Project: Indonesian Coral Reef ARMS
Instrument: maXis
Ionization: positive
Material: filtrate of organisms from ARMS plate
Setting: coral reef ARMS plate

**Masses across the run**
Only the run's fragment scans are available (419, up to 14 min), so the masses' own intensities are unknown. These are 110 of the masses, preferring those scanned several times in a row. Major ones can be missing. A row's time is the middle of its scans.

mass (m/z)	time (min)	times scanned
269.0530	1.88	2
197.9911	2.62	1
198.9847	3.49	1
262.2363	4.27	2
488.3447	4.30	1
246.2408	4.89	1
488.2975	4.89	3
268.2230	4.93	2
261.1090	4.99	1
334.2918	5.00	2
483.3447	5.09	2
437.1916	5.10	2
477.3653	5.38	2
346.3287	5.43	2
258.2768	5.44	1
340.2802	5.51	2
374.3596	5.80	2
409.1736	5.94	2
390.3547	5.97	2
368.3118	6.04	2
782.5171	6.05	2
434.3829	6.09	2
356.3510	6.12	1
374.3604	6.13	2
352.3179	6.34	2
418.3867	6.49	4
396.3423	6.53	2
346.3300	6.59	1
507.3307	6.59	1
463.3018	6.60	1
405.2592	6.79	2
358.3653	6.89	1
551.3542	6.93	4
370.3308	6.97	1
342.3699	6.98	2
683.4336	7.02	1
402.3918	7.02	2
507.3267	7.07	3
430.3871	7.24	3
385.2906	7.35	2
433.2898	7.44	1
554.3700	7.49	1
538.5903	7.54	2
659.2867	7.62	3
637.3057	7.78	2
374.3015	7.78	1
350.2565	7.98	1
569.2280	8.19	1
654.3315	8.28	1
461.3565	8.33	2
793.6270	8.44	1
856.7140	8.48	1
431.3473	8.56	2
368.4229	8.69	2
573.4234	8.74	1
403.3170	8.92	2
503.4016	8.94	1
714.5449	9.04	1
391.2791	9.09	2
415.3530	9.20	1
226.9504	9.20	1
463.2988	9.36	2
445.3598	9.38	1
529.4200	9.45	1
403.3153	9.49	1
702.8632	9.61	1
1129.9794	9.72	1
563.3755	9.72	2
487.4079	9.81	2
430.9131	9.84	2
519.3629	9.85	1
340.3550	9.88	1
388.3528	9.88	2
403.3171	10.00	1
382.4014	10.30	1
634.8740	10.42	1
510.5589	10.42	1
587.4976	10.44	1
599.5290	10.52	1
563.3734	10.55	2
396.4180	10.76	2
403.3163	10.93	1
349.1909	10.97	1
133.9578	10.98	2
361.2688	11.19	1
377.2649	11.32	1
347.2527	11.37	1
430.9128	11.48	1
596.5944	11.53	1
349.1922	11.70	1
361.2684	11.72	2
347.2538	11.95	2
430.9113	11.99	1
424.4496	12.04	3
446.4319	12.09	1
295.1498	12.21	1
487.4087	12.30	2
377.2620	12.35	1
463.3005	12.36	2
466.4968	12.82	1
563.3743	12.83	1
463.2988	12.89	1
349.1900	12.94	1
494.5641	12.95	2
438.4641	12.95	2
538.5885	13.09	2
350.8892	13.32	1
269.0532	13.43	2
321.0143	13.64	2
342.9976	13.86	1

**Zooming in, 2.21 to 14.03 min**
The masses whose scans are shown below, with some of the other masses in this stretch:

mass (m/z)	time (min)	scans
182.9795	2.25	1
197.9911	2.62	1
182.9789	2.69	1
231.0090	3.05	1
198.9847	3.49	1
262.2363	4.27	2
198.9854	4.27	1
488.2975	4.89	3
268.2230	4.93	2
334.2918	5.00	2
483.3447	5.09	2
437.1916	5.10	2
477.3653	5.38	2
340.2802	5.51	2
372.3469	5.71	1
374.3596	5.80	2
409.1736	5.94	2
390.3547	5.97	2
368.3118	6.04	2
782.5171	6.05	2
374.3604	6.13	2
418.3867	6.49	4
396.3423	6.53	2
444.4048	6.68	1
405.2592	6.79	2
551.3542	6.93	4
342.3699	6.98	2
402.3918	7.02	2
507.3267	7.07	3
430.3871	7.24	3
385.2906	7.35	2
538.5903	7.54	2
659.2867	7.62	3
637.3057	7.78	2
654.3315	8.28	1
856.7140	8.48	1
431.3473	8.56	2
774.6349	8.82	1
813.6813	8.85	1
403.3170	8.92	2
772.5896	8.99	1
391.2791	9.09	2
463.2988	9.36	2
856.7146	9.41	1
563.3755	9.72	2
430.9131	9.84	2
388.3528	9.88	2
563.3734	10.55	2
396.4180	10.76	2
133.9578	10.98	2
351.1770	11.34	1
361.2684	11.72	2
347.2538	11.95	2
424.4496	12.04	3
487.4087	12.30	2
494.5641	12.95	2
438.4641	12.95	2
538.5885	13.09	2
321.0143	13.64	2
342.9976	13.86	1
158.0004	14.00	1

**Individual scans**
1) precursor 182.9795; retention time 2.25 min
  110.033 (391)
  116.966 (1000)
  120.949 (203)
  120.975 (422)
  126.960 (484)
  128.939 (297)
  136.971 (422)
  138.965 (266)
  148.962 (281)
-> Reads as inorganic or metal-containing ion.

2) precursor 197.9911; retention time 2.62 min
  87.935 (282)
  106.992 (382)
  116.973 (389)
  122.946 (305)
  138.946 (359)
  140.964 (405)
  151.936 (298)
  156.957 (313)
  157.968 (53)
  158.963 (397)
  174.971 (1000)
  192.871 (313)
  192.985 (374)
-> Reads as inorganic or metal-containing ion.

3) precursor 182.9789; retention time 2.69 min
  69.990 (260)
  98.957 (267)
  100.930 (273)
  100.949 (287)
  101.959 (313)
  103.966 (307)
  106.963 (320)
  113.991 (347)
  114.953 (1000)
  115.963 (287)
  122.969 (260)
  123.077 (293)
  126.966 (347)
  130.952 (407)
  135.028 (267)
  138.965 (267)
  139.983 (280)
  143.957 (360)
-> Reads as inorganic or metal-containing ion.

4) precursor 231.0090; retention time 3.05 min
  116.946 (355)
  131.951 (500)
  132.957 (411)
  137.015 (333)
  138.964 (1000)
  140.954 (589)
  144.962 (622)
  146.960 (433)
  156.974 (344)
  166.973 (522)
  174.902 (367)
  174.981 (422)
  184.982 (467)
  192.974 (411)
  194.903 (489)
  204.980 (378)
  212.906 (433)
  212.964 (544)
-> Reads as inorganic or metal-containing ion.

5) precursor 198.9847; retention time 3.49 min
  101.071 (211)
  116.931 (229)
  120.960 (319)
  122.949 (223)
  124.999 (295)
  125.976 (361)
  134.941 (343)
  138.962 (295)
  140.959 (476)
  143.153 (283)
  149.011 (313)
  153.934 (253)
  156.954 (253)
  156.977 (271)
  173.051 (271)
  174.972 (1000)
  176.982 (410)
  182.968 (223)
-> Reads as inorganic or metal-containing ion.

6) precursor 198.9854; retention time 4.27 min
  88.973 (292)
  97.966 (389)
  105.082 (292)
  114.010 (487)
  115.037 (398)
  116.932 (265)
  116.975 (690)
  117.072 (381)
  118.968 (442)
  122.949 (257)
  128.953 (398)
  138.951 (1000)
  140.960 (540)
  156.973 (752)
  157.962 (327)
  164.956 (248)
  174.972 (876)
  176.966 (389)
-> Reads as inorganic or metal-containing ion.

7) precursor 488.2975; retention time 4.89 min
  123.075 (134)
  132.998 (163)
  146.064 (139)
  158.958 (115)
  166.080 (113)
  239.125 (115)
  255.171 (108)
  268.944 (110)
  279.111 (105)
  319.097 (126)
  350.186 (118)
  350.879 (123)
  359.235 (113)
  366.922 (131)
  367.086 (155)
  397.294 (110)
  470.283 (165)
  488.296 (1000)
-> Tentative composition C26H43NNaO6+. Another ion of the same compound would help confirm this.

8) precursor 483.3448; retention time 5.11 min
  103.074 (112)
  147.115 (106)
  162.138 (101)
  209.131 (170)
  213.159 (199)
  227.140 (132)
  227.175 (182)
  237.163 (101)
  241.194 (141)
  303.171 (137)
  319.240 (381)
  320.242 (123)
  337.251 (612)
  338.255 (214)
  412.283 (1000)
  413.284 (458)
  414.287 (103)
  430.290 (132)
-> Likely glycocholic acid, CC(CCC(=O)NCC(=O)O)C1CCC2C3C(O)CC4CC(O)CCC4(C)C3CC(O)C12C or a close isomer (C26H43NO6, [M+NH4]+). Likely class: Steroids and steroid derivatives.
Chance of each structure for C26H43NO6 [M+NH4]+:
CC(CCC(=O)NCC(=O)O)C1CCC2C3CC(O)C4CC(O)CCC4(C)C3CC(O)C12C (0.07)
glycocholic acid, CC(CCC(=O)NCC(=O)O)C1CCC2C3C(O)CC4CC(O)CCC4(C)C3CC(O)C12C (0.07)
CC(CCC(=O)NCOC=O)C1CCC2C3C(O)CC4CC(O)CCC4(C)C3CC(O)C12C (0.04)
CC(CCC(=O)NCC(=O)O)C1CCC2C3CC(O)C4C(O)CCCC4(C)C3CC(O)C12C (0.04)
CC(CCC(=O)O)C1CCC2C3C(O)CC4CC(OC(=O)CN)CCC4(C)C3CC(O)C12C (0.03)
something else (0.75)
Peak formulas, by exact mass:
209.131 C16H17+
213.159 C11H21N2O2+
227.140 C11H19N2O3+
227.175 C12H23N2O2+
237.163 C18H21+
241.194 C18H25+
412.283 C26H38NO3+

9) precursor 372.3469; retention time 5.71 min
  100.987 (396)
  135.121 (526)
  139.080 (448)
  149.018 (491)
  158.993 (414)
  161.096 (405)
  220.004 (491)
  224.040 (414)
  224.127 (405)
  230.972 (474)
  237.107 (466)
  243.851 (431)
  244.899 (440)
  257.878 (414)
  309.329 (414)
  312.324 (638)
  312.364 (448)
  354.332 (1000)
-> Tentative composition C22H46NO3+. Much of the strong signal is not assigned to this ion.

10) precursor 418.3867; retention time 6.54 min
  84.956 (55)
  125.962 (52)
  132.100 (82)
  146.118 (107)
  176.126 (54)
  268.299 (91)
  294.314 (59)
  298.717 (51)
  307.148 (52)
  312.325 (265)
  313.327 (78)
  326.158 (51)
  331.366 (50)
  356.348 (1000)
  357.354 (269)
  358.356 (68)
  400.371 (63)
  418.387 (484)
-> Tentative composition C24H52NO4+. Much of the strong signal is not assigned to this ion.

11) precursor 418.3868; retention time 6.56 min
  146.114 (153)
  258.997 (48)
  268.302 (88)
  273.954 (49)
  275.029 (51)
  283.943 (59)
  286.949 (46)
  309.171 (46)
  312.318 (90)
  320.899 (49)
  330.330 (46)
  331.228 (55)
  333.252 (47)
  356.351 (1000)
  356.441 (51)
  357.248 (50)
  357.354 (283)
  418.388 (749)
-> [M+H]+ of C24H51NO4; a weak lead is CCCCCCCCCCCCCCCCN(CCOCCO)CCOCCO or something close to it. Likely class: Organonitrogen compounds. A better scan would help confirm this.
Peak formulas, by exact mass:
268.302 C18H38N+
356.351 C22H46NO2+ (loss of C2H6O2)
418.388 C24H52NO4+ (precursor)

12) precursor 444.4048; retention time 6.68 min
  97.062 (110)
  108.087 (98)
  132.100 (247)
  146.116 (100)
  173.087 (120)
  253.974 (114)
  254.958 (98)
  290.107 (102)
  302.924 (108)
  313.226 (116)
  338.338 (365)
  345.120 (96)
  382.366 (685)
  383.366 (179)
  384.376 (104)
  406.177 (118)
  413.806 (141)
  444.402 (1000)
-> Tentative composition C26H54NO4+. This spectrum alone may not be enough to confirm it.

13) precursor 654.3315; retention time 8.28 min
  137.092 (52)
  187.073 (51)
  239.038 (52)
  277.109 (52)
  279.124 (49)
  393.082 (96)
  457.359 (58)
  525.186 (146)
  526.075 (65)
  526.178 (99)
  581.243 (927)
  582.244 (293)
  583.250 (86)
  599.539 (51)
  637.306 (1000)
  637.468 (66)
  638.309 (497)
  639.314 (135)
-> Tentative composition C33H54NO8P2+. This spectrum alone may not be enough to confirm it.
Chance of each structure for C33H50O8P2 [M+NH4]+:
CC(C)(C)c1ccc(OP2(=O)OCC3(CO2)COP(=O)(Oc2ccc(C(C)(C)C)cc2C(C)(C)C)OC3)c(C(C)(C)C)c1 (0.34)
something else (0.66)
Peak formulas, by exact mass:
187.073 C5H16O5P+
279.124 C15H19O5+
526.178 C24H34NO8P2+
581.243 C29H43O8P2+ (loss of C4H11N)
637.306 C33H51O8P2+ (loss of NH3)

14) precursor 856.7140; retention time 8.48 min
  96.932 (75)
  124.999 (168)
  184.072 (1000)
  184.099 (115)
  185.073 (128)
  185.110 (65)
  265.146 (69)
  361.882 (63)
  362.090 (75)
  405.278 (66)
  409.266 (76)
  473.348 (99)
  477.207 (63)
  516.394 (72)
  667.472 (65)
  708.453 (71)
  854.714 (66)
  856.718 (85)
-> Tentative composition C50H99NO7P+.
Peak formulas, by exact mass:
124.999 C2H6O4P+
184.072 C5H15NO4P+

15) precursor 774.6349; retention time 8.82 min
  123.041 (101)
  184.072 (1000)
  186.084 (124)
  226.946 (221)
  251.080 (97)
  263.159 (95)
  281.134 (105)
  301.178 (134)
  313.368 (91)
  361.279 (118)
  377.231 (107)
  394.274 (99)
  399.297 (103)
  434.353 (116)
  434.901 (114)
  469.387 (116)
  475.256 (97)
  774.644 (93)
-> A weak lead: PC O-36:1, C44H88NO7P, [M+H]+.
Peak formulas, by exact mass:
184.072 C5H15NO4P+
774.644 C44H89NO7P+ (precursor)

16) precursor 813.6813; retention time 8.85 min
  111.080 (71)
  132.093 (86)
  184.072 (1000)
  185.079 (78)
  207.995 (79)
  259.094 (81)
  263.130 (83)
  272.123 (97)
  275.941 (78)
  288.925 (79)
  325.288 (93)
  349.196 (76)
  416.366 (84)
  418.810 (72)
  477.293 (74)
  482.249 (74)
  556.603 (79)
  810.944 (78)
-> A weak lead: SM 42:2;O2, C47H93N2O6P, [M+H]+.
Peak formulas, by exact mass:
111.080 C7H11O+
184.072 C5H15NO4P+
325.288 C24H37+

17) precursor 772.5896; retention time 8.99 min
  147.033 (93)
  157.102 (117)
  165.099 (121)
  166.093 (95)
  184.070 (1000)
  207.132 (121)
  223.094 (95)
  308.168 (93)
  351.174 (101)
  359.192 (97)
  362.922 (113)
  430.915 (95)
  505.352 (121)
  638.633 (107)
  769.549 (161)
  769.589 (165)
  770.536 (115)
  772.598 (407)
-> Tentative composition C43H83NO8P+.

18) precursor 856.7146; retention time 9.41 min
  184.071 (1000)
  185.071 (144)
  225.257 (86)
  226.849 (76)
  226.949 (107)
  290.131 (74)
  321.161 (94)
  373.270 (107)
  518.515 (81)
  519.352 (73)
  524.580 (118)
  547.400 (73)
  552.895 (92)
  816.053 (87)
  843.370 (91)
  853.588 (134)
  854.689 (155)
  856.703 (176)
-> Tentative composition C50H99NO7P+.

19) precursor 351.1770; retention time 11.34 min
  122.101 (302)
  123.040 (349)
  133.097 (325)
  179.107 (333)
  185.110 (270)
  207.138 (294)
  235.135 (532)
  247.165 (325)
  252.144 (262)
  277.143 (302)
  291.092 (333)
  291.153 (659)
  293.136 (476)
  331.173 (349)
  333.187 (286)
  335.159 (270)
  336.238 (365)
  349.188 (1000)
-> Tentative composition C17H28NaO6+. This spectrum alone may not be enough to confirm it. Much of the strong signal is not assigned to this ion.

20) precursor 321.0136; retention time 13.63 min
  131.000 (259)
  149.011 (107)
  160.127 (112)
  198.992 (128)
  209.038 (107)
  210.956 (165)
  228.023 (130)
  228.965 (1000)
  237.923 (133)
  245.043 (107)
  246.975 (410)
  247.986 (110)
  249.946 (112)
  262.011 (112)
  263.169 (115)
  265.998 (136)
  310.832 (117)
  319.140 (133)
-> Tentative composition C7H15O10P2+.

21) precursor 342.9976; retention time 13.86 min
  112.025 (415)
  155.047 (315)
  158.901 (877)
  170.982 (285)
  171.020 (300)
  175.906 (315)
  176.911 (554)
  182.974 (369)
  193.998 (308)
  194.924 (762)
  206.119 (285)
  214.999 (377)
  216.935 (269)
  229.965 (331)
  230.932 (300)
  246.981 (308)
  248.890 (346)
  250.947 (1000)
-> Reads as inorganic or metal-containing ion.

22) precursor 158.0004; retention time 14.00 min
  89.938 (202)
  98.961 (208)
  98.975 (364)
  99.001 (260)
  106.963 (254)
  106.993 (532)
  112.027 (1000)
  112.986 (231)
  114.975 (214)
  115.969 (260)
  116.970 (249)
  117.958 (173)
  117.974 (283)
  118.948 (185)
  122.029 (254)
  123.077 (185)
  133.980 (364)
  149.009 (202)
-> Reads as inorganic or metal-containing ion.

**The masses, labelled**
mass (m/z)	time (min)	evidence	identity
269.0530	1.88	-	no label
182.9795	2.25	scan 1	probably an inorganic or metal-containing ion
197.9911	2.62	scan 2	probably an inorganic or metal-containing ion
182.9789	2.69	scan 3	probably an inorganic or metal-containing ion
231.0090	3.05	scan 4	probably an inorganic or metal-containing ion
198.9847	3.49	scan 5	probably an inorganic or metal-containing ion
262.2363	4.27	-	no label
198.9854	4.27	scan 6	probably an inorganic or metal-containing ion
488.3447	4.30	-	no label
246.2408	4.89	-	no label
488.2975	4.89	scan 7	tentatively C26H43NNaO6+
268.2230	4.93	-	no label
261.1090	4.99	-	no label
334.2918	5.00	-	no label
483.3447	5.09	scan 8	likely glycocholic acid or an isomer, C26H43NO6 [M+NH4]+
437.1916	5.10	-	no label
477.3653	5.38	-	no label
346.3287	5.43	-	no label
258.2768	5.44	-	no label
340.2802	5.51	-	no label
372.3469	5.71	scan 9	tentatively C22H46NO3+ (the spectrum may be mixed)
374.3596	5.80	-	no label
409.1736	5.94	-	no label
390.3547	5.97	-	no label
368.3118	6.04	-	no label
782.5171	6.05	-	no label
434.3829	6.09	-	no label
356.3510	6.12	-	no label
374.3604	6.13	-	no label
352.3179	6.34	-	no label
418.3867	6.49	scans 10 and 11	tentatively CCCCCCCCCCCCCCCCN(CCOCCO)CCOCCO or an isomer, C24H51NO4 [M+H]+, usually a lab contaminant
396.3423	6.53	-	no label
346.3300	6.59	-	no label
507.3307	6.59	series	likely an ethoxylated polymer, in a series 44.026 Da apart in neutral mass
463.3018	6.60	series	likely an ethoxylated polymer, in a series 44.026 Da apart in neutral mass
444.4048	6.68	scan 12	tentatively C26H54NO4+
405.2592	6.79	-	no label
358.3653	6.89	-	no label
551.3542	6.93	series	likely an ethoxylated polymer, in a series 44.026 Da apart in neutral mass
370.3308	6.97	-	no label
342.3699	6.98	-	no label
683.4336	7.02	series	likely an ethoxylated polymer, in a series 44.026 Da apart in neutral mass
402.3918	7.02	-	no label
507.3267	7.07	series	likely an ethoxylated polymer, in a series 44.026 Da apart in neutral mass
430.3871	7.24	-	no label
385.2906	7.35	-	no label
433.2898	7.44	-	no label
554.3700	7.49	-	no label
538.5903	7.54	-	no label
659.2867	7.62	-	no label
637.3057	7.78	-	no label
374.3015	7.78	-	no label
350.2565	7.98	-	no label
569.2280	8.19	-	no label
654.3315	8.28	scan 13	tentatively C33H54NO8P2+
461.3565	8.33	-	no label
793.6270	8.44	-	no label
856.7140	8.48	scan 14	tentatively C50H99NO7P+
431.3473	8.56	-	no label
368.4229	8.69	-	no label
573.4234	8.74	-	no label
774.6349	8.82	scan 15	tentatively PC O-36:1, C44H88NO7P [M+H]+
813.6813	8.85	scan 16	tentatively SM 42:2;O2, C47H93N2O6P [M+H]+
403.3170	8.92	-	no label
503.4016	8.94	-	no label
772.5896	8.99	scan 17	tentatively C43H83NO8P+
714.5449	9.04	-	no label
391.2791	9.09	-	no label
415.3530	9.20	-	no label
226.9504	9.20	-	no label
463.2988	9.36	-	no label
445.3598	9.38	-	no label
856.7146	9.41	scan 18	tentatively C50H99NO7P+
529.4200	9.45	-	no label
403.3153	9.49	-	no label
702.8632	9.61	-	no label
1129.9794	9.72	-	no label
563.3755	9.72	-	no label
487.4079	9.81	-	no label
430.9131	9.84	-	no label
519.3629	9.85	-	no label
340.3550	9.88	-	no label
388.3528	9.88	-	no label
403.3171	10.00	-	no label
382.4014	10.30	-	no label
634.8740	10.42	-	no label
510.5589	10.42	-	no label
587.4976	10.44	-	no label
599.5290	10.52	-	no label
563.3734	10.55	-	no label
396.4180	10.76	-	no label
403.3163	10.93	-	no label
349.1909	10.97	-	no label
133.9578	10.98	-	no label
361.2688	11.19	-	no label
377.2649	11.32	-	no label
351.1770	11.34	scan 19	tentatively C17H28NaO6+ (the spectrum may be mixed)
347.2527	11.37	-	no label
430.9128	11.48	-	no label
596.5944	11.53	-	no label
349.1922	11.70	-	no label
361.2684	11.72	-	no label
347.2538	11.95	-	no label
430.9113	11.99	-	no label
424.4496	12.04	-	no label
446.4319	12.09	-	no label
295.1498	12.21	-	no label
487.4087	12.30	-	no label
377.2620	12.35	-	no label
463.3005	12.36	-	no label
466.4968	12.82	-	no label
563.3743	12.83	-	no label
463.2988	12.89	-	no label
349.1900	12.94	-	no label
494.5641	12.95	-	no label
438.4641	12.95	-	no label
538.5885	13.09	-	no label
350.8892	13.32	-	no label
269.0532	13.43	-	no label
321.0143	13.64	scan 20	tentatively C7H15O10P2+
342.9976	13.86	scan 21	probably an inorganic or metal-containing ion
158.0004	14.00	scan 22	probably an inorganic or metal-containing ion